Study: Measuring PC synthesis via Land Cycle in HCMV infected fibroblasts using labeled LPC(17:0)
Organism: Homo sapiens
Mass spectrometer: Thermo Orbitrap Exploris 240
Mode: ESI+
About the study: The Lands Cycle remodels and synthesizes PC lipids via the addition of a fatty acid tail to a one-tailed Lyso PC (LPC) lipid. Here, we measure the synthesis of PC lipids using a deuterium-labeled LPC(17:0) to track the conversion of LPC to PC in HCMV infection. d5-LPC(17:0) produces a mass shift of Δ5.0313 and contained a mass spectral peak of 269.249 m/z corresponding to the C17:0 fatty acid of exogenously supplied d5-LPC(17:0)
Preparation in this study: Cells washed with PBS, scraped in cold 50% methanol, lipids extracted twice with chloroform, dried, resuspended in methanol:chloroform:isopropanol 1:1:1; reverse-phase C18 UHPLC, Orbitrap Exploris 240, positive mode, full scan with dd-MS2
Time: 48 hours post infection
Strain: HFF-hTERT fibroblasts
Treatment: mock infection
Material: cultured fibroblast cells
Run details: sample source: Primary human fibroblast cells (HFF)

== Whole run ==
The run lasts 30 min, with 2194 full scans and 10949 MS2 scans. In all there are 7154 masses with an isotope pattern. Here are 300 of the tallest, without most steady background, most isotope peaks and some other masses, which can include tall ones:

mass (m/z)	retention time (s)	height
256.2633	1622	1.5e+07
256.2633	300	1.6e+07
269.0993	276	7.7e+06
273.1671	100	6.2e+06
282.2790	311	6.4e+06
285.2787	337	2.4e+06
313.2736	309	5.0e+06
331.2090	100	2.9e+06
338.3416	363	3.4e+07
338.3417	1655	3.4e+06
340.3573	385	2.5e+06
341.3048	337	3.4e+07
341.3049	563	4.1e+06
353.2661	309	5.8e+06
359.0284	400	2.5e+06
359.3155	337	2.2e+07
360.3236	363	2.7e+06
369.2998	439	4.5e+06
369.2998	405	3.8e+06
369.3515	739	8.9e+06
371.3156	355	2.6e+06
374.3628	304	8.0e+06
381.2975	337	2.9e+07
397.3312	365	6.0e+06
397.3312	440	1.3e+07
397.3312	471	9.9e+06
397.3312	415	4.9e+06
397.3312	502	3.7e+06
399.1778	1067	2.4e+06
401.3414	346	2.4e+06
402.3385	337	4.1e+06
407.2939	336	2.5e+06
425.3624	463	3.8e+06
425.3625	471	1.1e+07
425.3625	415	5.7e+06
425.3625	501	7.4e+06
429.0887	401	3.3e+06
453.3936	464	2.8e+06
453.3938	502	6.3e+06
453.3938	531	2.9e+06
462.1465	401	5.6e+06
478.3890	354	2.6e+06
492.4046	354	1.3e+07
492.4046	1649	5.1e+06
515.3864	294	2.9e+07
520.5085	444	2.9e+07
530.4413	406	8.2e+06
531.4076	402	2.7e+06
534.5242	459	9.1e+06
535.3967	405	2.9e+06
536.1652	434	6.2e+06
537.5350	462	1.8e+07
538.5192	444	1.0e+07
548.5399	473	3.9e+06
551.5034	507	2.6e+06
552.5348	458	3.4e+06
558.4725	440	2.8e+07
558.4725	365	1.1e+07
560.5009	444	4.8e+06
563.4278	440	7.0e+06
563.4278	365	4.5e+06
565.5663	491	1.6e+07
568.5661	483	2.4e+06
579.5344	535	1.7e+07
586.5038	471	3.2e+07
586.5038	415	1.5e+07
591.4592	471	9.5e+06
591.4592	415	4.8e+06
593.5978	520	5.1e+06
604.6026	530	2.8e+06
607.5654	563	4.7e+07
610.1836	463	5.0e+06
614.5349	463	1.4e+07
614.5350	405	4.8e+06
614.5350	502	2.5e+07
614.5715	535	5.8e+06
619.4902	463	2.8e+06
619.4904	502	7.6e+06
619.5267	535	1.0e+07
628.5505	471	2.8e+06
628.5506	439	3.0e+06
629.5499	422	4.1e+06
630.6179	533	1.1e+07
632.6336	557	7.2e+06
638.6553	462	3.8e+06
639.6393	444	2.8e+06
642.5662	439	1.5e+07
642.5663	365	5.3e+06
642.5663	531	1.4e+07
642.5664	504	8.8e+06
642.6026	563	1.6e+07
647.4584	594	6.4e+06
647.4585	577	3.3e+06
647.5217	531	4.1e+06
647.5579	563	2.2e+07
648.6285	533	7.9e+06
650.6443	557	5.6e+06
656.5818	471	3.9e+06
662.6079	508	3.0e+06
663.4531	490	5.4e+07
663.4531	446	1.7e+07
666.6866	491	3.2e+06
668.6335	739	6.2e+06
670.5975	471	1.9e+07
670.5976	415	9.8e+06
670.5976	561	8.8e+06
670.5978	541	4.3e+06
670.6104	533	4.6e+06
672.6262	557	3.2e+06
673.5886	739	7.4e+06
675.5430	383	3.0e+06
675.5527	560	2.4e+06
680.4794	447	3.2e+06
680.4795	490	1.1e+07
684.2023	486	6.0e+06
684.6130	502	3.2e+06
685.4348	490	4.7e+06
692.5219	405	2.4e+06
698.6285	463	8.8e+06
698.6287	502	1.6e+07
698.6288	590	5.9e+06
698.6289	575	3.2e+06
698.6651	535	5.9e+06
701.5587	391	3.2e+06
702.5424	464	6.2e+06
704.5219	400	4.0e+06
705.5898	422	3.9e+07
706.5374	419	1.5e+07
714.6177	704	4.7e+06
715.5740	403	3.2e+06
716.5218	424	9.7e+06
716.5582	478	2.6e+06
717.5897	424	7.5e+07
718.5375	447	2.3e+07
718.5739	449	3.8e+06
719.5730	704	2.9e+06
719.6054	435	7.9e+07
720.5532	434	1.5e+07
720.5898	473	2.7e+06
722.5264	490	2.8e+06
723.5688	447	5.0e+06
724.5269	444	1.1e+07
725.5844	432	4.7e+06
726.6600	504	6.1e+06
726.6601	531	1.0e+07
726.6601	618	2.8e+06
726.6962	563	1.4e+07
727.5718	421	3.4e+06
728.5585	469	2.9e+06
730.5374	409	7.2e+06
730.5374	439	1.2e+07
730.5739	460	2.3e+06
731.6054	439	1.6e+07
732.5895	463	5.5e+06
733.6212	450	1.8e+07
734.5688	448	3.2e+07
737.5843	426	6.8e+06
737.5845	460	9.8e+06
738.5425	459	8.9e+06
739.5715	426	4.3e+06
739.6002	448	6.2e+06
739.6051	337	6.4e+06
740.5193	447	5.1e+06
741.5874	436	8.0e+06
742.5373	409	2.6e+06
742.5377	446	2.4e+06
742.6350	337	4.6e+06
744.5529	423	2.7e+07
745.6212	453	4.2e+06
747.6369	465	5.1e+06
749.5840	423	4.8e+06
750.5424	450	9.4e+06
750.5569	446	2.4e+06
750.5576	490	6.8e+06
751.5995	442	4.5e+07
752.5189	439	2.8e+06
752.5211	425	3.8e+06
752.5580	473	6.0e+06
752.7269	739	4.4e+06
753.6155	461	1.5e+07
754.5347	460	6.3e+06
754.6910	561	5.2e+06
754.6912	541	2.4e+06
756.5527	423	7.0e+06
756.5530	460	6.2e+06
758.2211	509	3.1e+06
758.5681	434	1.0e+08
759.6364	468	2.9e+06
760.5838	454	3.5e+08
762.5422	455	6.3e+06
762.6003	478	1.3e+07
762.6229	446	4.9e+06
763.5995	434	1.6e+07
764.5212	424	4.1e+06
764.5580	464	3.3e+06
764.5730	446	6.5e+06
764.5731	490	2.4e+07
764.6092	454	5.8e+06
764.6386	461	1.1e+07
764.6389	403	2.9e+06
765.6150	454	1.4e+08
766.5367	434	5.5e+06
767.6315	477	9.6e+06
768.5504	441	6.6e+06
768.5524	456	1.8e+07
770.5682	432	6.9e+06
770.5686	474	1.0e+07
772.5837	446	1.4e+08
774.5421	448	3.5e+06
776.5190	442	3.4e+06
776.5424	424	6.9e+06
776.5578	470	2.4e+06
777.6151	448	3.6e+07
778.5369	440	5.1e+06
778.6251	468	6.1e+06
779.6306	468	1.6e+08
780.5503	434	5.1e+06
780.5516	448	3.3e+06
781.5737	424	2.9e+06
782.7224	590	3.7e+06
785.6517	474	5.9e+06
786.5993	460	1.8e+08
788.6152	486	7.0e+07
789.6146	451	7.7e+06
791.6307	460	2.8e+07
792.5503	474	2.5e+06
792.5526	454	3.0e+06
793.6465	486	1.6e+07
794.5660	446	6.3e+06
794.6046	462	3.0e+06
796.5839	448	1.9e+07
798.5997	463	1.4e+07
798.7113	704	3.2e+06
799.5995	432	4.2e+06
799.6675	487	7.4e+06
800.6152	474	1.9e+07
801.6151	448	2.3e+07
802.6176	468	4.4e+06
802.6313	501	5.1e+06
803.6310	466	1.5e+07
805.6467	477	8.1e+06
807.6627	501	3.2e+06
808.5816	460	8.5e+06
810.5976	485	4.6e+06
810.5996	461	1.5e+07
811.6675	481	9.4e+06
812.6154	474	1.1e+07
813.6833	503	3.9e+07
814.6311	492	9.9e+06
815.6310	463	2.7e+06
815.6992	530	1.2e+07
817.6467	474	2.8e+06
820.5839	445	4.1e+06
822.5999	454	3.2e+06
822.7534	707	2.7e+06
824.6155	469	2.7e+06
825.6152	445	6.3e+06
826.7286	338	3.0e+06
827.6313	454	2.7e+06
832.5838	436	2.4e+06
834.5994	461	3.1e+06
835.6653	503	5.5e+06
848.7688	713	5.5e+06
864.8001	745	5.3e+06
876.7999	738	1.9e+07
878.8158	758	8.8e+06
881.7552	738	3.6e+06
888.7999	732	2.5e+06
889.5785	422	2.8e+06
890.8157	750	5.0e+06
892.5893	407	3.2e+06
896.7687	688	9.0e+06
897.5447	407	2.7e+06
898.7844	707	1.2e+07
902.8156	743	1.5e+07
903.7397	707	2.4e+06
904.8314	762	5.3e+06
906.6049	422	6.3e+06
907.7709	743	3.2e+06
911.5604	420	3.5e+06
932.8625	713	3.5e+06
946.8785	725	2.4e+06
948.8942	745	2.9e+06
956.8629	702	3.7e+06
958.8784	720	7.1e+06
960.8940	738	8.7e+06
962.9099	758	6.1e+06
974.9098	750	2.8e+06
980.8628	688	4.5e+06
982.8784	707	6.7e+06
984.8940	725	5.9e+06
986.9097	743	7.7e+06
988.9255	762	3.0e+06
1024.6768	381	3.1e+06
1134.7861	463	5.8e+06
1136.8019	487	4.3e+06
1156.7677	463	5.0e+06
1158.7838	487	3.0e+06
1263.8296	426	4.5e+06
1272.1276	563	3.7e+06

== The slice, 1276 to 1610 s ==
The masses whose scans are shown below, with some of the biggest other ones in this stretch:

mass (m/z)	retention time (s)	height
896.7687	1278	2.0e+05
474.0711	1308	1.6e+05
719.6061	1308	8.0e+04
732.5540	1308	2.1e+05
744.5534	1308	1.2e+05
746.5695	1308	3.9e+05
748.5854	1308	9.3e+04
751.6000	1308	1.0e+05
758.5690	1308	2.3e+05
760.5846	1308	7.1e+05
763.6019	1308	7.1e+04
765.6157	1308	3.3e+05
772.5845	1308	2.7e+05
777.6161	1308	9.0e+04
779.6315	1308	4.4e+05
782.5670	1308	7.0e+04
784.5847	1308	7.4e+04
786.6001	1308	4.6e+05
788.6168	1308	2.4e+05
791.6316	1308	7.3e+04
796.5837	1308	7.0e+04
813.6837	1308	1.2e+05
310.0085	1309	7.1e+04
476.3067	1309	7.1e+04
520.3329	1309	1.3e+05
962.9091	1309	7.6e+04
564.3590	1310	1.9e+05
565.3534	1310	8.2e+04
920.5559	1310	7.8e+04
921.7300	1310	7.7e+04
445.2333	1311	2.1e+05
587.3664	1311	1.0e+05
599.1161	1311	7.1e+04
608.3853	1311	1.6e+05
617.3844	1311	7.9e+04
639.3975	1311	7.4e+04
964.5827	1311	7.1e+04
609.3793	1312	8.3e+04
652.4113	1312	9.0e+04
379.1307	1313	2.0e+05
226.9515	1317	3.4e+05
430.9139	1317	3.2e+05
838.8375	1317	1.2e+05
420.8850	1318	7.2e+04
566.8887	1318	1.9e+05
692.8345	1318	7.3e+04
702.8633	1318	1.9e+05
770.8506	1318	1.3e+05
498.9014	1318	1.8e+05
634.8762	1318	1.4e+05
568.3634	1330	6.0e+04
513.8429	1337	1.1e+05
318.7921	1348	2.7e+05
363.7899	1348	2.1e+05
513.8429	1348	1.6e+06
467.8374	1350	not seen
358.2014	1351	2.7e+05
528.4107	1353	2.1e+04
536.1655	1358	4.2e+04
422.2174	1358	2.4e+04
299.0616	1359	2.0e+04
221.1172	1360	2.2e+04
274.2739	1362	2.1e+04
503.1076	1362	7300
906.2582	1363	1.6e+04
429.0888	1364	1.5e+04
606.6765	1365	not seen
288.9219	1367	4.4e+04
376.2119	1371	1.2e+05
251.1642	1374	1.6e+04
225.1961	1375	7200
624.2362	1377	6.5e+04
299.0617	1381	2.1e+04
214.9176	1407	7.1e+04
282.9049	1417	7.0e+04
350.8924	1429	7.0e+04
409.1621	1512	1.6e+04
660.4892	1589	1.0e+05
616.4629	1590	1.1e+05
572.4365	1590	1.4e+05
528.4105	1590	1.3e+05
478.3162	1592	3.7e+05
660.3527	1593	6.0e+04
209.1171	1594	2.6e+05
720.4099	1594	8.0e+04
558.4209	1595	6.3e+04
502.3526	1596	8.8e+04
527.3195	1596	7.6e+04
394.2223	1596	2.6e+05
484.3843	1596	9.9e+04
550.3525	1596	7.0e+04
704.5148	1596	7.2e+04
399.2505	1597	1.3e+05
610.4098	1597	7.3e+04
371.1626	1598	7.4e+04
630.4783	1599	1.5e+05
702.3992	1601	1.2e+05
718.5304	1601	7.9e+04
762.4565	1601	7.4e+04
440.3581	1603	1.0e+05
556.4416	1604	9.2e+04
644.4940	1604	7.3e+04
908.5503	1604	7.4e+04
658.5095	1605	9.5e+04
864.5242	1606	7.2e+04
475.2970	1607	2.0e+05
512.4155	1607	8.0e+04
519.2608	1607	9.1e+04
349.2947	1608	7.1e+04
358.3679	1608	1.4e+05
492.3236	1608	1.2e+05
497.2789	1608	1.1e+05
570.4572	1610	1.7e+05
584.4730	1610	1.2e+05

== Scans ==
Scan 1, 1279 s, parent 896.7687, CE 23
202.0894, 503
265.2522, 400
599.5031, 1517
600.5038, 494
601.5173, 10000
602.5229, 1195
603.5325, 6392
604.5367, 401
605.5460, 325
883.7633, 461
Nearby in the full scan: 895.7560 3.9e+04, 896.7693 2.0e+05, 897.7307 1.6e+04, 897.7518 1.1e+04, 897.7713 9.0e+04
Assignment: C57H102NO6+; most likely C57H98O6 as [M+NH4]+. No structure assigned. Estimated probability 0.98. Class: Glycerolipids.
Fragment ions: 265.2522: C18H33O+; 599.5031: C39H67O4+; 601.5173: C39H69O4+

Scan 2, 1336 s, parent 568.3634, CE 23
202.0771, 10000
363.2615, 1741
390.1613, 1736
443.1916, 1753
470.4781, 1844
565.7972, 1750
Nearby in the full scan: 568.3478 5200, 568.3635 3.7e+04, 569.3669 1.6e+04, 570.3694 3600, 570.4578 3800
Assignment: Formula candidates: C34H50NO6+ 0.31. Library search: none.

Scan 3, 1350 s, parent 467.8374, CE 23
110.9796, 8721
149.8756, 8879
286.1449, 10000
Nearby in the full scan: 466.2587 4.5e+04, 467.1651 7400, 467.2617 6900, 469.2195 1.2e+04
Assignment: Likely inorganic or metal-containing ion. A better scan would help confirm this. Estimated probability 0.68.

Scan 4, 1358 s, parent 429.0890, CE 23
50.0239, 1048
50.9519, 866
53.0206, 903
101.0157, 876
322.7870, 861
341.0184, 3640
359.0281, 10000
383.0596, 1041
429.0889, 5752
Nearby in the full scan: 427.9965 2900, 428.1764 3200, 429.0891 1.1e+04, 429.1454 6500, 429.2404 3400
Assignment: Likely siloxane background ion. A better scan would help confirm this. Estimated probability 0.93.

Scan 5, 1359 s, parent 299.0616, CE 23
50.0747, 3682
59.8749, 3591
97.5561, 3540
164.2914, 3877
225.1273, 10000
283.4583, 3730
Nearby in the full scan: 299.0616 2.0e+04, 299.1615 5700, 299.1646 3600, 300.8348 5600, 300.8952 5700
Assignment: Tentative composition C20H12OP+. May be an in-source fragment. Some main peaks are unassigned, so the spectrum may be mixed.

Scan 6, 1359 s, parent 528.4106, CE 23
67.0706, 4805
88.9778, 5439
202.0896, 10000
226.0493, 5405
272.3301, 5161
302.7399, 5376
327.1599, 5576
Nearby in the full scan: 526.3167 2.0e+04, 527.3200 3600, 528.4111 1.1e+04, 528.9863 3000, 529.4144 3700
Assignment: Tentative composition C26H58NO9+. A better scan would help confirm this. Some main peaks are unassigned, so the spectrum may be mixed.

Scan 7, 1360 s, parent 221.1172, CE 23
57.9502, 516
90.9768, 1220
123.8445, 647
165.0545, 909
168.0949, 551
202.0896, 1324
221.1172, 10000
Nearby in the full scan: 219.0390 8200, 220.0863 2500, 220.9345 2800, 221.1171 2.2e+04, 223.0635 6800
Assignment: Tentative composition C13H17O3+. May be an in-source fragment.

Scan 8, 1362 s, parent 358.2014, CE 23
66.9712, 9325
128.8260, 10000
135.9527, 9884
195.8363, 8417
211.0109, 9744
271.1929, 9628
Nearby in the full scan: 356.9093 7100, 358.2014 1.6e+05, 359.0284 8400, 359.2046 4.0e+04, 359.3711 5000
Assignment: Tentative composition C21H28NO4+. A better scan would help confirm this.

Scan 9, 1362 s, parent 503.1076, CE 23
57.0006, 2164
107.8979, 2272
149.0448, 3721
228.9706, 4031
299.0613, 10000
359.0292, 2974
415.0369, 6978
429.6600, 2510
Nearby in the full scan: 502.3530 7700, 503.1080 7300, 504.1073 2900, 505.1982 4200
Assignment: Likely siloxane background ion. A better scan would help confirm this. Estimated probability 0.93.

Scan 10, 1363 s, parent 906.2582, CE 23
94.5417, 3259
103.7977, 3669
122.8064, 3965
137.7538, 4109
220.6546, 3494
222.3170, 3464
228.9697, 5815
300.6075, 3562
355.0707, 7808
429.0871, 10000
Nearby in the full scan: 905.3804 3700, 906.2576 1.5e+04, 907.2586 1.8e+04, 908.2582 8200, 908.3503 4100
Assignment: Likely siloxane background ion. A better scan would help confirm this. Estimated probability 0.93.

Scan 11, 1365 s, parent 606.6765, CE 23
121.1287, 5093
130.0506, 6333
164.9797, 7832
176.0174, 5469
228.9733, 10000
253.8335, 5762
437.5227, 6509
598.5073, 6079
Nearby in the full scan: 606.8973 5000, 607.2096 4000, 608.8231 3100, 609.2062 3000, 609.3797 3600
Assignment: Likely inorganic or metal-containing ion. Estimated probability 0.65.

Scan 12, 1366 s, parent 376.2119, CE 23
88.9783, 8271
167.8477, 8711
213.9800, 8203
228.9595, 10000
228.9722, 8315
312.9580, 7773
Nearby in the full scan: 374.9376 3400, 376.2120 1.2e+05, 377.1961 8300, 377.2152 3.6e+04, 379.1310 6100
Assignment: Tentative composition C21H30NO5+. Another ion of the same compound would help confirm this. Some main peaks are unassigned, so the spectrum may be mixed.

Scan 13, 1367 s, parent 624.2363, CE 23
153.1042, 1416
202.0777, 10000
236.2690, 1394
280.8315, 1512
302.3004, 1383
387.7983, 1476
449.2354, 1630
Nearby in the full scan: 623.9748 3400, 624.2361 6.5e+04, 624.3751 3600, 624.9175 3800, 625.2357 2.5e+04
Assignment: Formula candidates: C33H39NO9P+ 0.10. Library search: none.

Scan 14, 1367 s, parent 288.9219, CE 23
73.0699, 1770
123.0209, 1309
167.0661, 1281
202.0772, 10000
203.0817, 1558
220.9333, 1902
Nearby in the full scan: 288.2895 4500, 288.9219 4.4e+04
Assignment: Likely inorganic or metal-containing ion. A better scan would help confirm this. Estimated probability 0.78.

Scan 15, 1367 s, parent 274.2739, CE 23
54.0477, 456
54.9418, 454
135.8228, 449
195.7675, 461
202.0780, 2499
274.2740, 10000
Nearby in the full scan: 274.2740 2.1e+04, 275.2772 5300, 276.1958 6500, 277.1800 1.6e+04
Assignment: Tentative composition C16H36NO2+.

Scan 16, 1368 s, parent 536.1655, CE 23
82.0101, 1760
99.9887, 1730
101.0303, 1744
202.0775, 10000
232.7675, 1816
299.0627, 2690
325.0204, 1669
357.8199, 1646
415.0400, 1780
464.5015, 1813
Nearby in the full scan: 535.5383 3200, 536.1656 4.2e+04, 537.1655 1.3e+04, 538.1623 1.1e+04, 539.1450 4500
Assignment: Likely siloxane background ion. A better scan would help confirm this. Estimated probability 0.93.

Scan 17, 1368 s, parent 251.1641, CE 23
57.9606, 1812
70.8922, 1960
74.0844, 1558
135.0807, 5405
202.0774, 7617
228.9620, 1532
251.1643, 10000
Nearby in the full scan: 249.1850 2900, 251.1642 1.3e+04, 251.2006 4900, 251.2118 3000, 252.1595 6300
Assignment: Tentative composition C15H23O3+.

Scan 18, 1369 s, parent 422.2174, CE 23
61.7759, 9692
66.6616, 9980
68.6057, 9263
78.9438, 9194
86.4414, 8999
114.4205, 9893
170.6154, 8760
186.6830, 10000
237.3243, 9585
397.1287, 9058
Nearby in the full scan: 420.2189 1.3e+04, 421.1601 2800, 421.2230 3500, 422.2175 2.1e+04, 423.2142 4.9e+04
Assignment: Tentative composition C22H32NO7+. Another ion of the same compound would help confirm this. Some main peaks are unassigned, so the spectrum may be mixed.

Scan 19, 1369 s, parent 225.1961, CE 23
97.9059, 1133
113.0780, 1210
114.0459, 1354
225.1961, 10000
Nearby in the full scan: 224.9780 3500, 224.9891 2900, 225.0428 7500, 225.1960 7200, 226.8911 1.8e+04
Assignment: Tentative composition C13H25N2O+. The spectrum may be mixed.

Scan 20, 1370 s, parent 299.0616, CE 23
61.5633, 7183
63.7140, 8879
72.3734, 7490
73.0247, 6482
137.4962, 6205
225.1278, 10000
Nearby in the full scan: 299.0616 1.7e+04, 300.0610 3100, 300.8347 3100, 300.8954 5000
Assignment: Tentative composition C20H12OP+. May be an in-source fragment. Some main peaks are unassigned, so the spectrum may be mixed.

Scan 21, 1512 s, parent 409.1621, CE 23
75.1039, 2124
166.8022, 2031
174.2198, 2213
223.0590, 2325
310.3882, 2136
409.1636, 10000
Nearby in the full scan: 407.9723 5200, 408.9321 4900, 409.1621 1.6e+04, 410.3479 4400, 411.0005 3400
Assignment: Tentative composition C22H26NaO6+.

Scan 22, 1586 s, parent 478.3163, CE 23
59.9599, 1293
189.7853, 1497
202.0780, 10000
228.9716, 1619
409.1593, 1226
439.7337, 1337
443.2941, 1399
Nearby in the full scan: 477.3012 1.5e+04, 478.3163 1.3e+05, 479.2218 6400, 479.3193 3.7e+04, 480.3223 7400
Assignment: Formula candidates: C27H44NO6+ 0.19. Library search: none.

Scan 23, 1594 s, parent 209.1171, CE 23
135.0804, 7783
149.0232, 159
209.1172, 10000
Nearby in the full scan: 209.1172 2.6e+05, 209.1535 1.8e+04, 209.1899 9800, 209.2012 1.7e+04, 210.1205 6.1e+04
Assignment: C12H17O3+; most likely C12H16O3 as [M+H]+. No structure assigned. Estimated probability 0.84.
Fragment ions: 135.0804: C9H11O+ (C3H6O2 lost); 209.1172: C12H17O3+ precursor

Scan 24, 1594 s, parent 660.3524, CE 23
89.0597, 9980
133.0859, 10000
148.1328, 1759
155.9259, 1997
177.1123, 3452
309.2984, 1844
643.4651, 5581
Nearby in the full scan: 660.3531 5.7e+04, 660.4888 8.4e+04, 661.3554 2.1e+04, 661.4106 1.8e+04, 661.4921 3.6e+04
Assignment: Tentative composition C39H50NO8+. Another ion of the same compound would help confirm this. Estimated probability 0.52. The spectrum may be mixed.
Fragment ions: 148.1328: C7H18NO2+

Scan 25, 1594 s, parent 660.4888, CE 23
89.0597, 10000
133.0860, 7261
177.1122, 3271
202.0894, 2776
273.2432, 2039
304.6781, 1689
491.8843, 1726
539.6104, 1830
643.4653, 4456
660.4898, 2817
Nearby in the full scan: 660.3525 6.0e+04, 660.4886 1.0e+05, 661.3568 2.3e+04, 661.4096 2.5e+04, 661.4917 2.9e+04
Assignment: [M+NH4]+ of C32H66O12; a weak lead is CCCCCCCCCCOCCOCCOCCOCCOCCOCCOCCOCCOCCOCCOCCO or something close to it. Estimated probability 0.51. Class: Organooxygen compounds.
Ranked candidates for C32H66O12 [M+NH4]+: CCCCCCCCCCOCCOCCOCCOCCOCCOCCOCCOCCOCCOCCOCCO (44%); none of these (56%)
Fragment ions: 89.0597: C4H9O2+; 133.0860: C6H13O3+; 177.1122: C8H17O4+; 273.2432: C16H33O3+; 660.4898: C32H70NO12+ precursor

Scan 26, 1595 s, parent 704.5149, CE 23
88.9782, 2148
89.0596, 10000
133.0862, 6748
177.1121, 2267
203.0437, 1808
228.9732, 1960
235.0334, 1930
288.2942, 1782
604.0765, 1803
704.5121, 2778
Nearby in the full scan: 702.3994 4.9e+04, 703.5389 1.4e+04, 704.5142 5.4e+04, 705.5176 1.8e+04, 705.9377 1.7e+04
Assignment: Tentative composition C34H74NO13+. Estimated probability 0.62.
Fragment ions: 89.0596: C4H9O2+; 133.0862: C6H13O3+; 177.1121: C8H17O4+; 704.5121: C34H74NO13+ precursor

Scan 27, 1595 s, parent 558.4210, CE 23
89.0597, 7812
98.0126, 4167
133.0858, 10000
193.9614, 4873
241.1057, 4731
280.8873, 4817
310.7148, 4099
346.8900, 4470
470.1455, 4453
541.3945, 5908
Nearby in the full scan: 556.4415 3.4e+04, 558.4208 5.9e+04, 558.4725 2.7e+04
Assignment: Tentative composition C27H60NO10+.

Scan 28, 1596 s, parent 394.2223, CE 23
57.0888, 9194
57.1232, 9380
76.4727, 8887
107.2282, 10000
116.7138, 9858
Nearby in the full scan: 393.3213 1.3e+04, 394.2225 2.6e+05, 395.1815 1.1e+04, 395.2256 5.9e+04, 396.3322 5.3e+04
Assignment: Tentative composition C21H32NO6+. Another ion of the same compound would help confirm this. Some main peaks are unassigned, so the spectrum may be mixed.

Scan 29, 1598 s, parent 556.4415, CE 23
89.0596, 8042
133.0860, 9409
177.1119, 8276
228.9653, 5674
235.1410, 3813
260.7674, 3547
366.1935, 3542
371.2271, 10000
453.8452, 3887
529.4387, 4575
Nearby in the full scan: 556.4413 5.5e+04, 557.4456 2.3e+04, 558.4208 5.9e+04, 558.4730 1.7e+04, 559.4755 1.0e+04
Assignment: Composition C28H62NO9+; not identified further. Estimated probability 1.00. Class: Organooxygen compounds.
Fragment ions: 89.0596: C4H9O2+; 133.0860: C6H13O3+; 177.1119: C8H17O4+; 371.2271: C16H35O9+

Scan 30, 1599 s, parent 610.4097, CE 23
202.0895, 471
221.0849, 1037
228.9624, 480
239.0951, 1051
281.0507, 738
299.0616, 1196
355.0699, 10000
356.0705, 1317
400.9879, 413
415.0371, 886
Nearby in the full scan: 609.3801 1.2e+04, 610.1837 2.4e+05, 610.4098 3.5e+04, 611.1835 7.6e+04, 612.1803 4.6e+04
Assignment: Likely siloxane background ion. Estimated probability 0.95. The spectrum may be mixed.

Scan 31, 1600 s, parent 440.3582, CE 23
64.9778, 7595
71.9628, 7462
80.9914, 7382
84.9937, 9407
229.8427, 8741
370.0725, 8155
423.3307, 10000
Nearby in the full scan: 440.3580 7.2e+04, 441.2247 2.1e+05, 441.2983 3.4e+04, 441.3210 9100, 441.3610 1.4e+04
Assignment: Tentative composition C22H50NO7+. A better scan would help confirm this. Some main peaks are unassigned, so the spectrum may be mixed.

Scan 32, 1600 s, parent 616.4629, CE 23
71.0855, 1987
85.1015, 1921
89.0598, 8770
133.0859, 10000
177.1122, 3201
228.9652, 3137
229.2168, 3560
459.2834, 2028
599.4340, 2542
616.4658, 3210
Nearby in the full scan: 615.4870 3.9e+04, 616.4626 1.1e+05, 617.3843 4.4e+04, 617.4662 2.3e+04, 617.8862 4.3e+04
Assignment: [M+NH4]+ of C30H62O11; a weak lead is CCCCCCCCCCOCCOCCOCCOCCOCCOCCOCCOCCOCCOCCO or something close to it. Estimated probability 0.51. Class: Organooxygen compounds.
Ranked candidates for C30H62O11 [M+NH4]+: CCCCCCCCCCOCCOCCOCCOCCOCCOCCOCCOCCOCCOCCO (27%); CCCCCCCCCCC(O)COCCOCCOCCOCCOCCOCCOCCOCCOCCO (5%); none of these (68%)
Fragment ions: 71.0855: C5H11+; 85.1015: C6H13+; 89.0598: C4H9O2+; 133.0859: C6H13O3+; 177.1122: C8H17O4+; 229.2168: C14H29O2+; 616.4658: C30H66NO11+ precursor

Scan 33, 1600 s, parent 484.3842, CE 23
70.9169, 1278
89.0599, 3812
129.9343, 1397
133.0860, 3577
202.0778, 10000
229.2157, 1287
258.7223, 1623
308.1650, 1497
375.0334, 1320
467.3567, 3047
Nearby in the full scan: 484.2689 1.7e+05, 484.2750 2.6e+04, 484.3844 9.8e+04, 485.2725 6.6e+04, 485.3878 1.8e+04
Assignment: Tentative composition C24H54NO8+. A better scan would help confirm this. The spectrum may be mixed.

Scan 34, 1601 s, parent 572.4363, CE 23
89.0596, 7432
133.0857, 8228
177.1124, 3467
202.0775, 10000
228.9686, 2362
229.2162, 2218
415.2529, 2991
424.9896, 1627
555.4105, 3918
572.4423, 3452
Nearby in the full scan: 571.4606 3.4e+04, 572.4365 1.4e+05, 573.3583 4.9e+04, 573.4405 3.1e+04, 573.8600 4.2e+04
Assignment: Composition C28H62NO10+; not identified further. Estimated probability 0.97. Class: Organooxygen compounds.
Fragment ions: 89.0596: C4H9O2+; 133.0857: C6H13O3+; 177.1124: C8H17O4+; 229.2162: C14H29O2+; 415.2529: C18H39O10+; 555.4105: C28H59O10+ (NH3 lost); 572.4423: C28H62NO10+ precursor

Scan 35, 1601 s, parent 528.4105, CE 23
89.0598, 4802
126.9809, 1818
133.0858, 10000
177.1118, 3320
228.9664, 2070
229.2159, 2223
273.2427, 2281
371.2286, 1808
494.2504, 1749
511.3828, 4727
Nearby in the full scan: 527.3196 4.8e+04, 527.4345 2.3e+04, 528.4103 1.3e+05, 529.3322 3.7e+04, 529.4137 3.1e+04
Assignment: [M+NH4]+ of C26H54O9; a weak lead is CCCCCCCCCCOCCOCCOCCOCCOCCOCCOCCOCCO or something close to it. Estimated probability 0.52. Class: Organooxygen compounds.
Ranked candidates for C26H54O9 [M+NH4]+: CCCCCCCCCCOCCOCCOCCOCCOCCOCCOCCOCCO (34%); CC(C)CCCCCCCOCCOCCOCCOCCOCCOCCOCCOCCO (4%); none of these (62%)
Fragment ions: 89.0598: C4H9O2+; 133.0858: C6H13O3+; 177.1118: C8H17O4+; 229.2159: C14H29O2+; 273.2427: C16H33O3+; 371.2286: C16H35O9+; 511.3828: C26H55O9+ (NH3 lost)

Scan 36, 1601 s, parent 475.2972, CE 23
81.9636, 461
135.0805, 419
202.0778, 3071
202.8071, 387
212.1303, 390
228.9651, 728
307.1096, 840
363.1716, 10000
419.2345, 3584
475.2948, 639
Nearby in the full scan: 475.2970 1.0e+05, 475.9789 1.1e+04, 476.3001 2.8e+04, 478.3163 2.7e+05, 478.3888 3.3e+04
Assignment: C28H44O4P+; most likely C28H43O4P as [M+H]+. No structure assigned. Estimated probability 0.75.
Ranked candidates for C28H43O4P [M+H]+: bis(2,4-ditert-butylphenyl) hydrogen phosphate, CC(C)(C)c1ccc(OP(=O)(O)Oc2ccc(C(C)(C)C)cc2C(C)(C)C)c(C(C)(C)C)c1 (20%); CC(C)(C)CC(C)(C)c1ccc(OP(=O)(O)Oc2ccc(C(C)(C)CC(C)(C)C)cc2)cc1 (8%); bis(3,5-ditert-butylphenyl) hydrogen phosphate, CC(C)(C)c1cc(OP(=O)(O)Oc2cc(C(C)(C)C)cc(C(C)(C)C)c2)cc(C(C)(C)C)c1 (3%); none of these (69%)
Fragment ions: 135.0805: C9H11O+; 202.0778: C16H10+•; 307.1096: C16H20O4P+; 363.1716: C20H28O4P+; 419.2345: C24H36O4P+ (C4H8 lost); 475.2948: C28H44O4P+ precursor

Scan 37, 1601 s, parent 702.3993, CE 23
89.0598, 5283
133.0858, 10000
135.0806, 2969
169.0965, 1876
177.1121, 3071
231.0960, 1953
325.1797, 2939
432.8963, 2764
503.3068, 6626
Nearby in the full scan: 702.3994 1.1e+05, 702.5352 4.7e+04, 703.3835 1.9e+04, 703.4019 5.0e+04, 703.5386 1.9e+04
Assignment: No formula scored well. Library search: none.

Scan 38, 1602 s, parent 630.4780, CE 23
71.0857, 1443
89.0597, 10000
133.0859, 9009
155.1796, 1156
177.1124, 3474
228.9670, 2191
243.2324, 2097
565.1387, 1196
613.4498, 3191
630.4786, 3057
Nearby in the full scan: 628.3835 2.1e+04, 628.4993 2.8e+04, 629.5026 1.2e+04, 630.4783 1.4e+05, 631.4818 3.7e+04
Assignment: [M+NH4]+ of C31H64O11; a weak lead is CCCCCCCCCCCOCCOCCOCCOCCOCCOCCOCCOCCOCCOCCO or something close to it. Estimated probability 0.51. Class: Organooxygen compounds.
Fragment ions: 71.0857: C5H11+; 89.0597: C4H9O2+; 133.0859: C6H13O3+; 155.1796: C11H23+; 177.1124: C8H17O4+; 243.2324: C15H31O2+; 630.4786: C31H68NO11+ precursor

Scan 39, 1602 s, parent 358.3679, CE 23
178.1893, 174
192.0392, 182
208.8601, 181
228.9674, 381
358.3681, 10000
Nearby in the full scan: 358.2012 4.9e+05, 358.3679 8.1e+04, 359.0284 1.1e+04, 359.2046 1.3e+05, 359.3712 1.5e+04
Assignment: Tentative composition C22H48NO2+. The spectrum may be mixed.

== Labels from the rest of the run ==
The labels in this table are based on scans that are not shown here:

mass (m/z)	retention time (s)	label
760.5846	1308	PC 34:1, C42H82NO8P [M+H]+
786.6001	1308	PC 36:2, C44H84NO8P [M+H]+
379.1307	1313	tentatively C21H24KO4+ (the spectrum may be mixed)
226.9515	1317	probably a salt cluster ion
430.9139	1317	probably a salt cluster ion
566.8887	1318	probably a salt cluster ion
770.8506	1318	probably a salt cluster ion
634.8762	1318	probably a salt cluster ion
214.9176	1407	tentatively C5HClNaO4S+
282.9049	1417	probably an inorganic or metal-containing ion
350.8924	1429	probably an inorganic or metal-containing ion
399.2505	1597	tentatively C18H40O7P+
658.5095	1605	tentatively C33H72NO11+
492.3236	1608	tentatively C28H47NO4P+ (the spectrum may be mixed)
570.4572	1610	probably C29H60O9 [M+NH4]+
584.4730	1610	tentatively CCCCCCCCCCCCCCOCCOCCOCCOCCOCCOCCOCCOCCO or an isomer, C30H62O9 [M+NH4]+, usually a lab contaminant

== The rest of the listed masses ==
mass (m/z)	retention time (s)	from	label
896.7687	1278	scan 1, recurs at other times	probably C57H98O6 [M+NH4]+ (perhaps background, or a peak's tail)
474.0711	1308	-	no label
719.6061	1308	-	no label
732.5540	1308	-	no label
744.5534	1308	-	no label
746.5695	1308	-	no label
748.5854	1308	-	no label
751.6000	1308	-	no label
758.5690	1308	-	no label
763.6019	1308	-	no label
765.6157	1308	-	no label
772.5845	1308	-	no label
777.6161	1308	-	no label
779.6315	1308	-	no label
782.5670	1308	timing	probably [M+Na]+ of the molecule that gives 760.5846 (PC 34:1)
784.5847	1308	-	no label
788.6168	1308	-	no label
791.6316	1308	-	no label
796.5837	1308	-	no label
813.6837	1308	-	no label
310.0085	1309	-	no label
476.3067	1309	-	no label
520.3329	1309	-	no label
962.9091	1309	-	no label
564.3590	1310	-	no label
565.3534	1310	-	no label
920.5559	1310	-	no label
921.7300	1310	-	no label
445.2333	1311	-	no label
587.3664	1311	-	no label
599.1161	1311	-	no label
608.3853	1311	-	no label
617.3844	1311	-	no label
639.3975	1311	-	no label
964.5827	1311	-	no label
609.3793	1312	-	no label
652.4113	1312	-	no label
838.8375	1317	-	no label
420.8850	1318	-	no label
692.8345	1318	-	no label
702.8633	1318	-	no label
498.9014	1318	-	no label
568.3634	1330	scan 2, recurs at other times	no label (perhaps background, or a peak's tail)
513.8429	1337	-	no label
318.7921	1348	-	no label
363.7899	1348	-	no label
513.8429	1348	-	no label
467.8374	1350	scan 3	probably an inorganic or metal-containing ion (not in the survey scan, so doubtful)
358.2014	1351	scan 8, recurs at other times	tentatively C21H28NO4+ (perhaps background, or a peak's tail)
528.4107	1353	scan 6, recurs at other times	tentatively C26H58NO9+ (the spectrum may be mixed) (perhaps background, or a peak's tail)
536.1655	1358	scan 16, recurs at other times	probably a siloxane background ion (perhaps background, or a peak's tail)
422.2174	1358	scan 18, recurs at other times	tentatively C22H32NO7+ (the spectrum may be mixed) (perhaps background, or a peak's tail)
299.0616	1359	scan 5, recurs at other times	tentatively C20H12OP+ (the spectrum may be mixed) (perhaps background, or a peak's tail)
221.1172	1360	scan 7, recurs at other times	tentatively C13H17O3+ (perhaps background, or a peak's tail)
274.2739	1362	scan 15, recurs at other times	tentatively C16H36NO2+ (perhaps background, or a peak's tail)
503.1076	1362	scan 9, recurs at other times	probably a siloxane background ion (perhaps background, or a peak's tail)
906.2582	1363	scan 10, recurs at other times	probably a siloxane background ion (perhaps background, or a peak's tail)
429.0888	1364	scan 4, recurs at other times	probably a siloxane background ion (perhaps background, or a peak's tail)
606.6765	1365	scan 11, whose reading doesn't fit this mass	no label
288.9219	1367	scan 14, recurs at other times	probably an inorganic or metal-containing ion (perhaps background, or a peak's tail)
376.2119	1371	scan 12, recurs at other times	tentatively C21H30NO5+ (the spectrum may be mixed) (perhaps background, or a peak's tail)
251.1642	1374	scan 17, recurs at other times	tentatively C15H23O3+ (perhaps background, or a peak's tail)
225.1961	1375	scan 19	tentatively C13H25N2O+ (the spectrum may be mixed)
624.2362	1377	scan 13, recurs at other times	no label (perhaps background, or a peak's tail)
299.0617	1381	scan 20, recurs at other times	tentatively C20H12OP+ (the spectrum may be mixed) (perhaps background, or a peak's tail)
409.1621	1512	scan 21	tentatively C22H26NaO6+
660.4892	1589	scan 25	tentatively CCCCCCCCCCOCCOCCOCCOCCOCCOCCOCCOCCOCCOCCOCCO or an isomer, C32H66O12 [M+NH4]+, usually a lab contaminant
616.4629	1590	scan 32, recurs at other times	tentatively CCCCCCCCCCOCCOCCOCCOCCOCCOCCOCCOCCOCCOCCO or an isomer, C30H62O11 [M+NH4]+, usually a lab contaminant (perhaps background, or a peak's tail)
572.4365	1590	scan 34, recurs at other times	C28H62NO10+ (perhaps background, or a peak's tail)
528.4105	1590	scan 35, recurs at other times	tentatively CCCCCCCCCCOCCOCCOCCOCCOCCOCCOCCOCCO or an isomer, C26H54O9 [M+NH4]+, usually a lab contaminant (perhaps background, or a peak's tail)
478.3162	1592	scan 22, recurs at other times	no label (perhaps background, or a peak's tail)
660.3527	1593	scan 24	tentatively C39H50NO8+ (the spectrum may be mixed)
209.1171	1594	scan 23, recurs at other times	probably C12H16O3 [M+H]+ (perhaps background, or a peak's tail)
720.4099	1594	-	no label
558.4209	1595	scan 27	tentatively C27H60NO10+
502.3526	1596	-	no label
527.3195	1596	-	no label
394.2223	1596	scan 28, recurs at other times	tentatively C21H32NO6+ (the spectrum may be mixed) (perhaps background, or a peak's tail)
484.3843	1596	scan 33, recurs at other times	tentatively C24H54NO8+ (the spectrum may be mixed) (perhaps background, or a peak's tail)
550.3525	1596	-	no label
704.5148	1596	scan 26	tentatively C34H74NO13+
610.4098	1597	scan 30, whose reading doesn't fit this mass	no label
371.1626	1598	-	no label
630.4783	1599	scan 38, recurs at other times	tentatively CCCCCCCCCCCOCCOCCOCCOCCOCCOCCOCCOCCOCCOCCO or an isomer, C31H64O11 [M+NH4]+, usually a lab contaminant (perhaps background, or a peak's tail)
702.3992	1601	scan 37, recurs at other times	no label (perhaps background, or a peak's tail)
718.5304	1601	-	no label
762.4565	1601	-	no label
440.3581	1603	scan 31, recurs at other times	tentatively C22H50NO7+ (the spectrum may be mixed) (perhaps background, or a peak's tail)
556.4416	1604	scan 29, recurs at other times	C28H62NO9+ (perhaps background, or a peak's tail)
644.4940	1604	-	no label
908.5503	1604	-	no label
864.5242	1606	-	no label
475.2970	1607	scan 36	probably C28H43O4P [M+H]+
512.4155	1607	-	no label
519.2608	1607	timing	probably [M+2Na-H]+ of the molecule that gives 475.2970 (C28H43O4P)
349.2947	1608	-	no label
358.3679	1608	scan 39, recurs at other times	tentatively C22H48NO2+ (the spectrum may be mixed) (perhaps background, or a peak's tail)
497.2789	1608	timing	probably [M+Na]+ of the molecule that gives 475.2970 (C28H43O4P)

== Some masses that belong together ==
- At 1308 s, 2 masses probably come from one molecule, PC 34:1 (C42H82NO8P): 760.5846 [M+H]+ and 782.5670 [M+Na]+.
- At 1607 s, 3 masses probably come from one molecule, C28H43O4P: 475.2970 [M+H]+, 497.2789 [M+Na]+ and 519.2608 [M+2Na-H]+.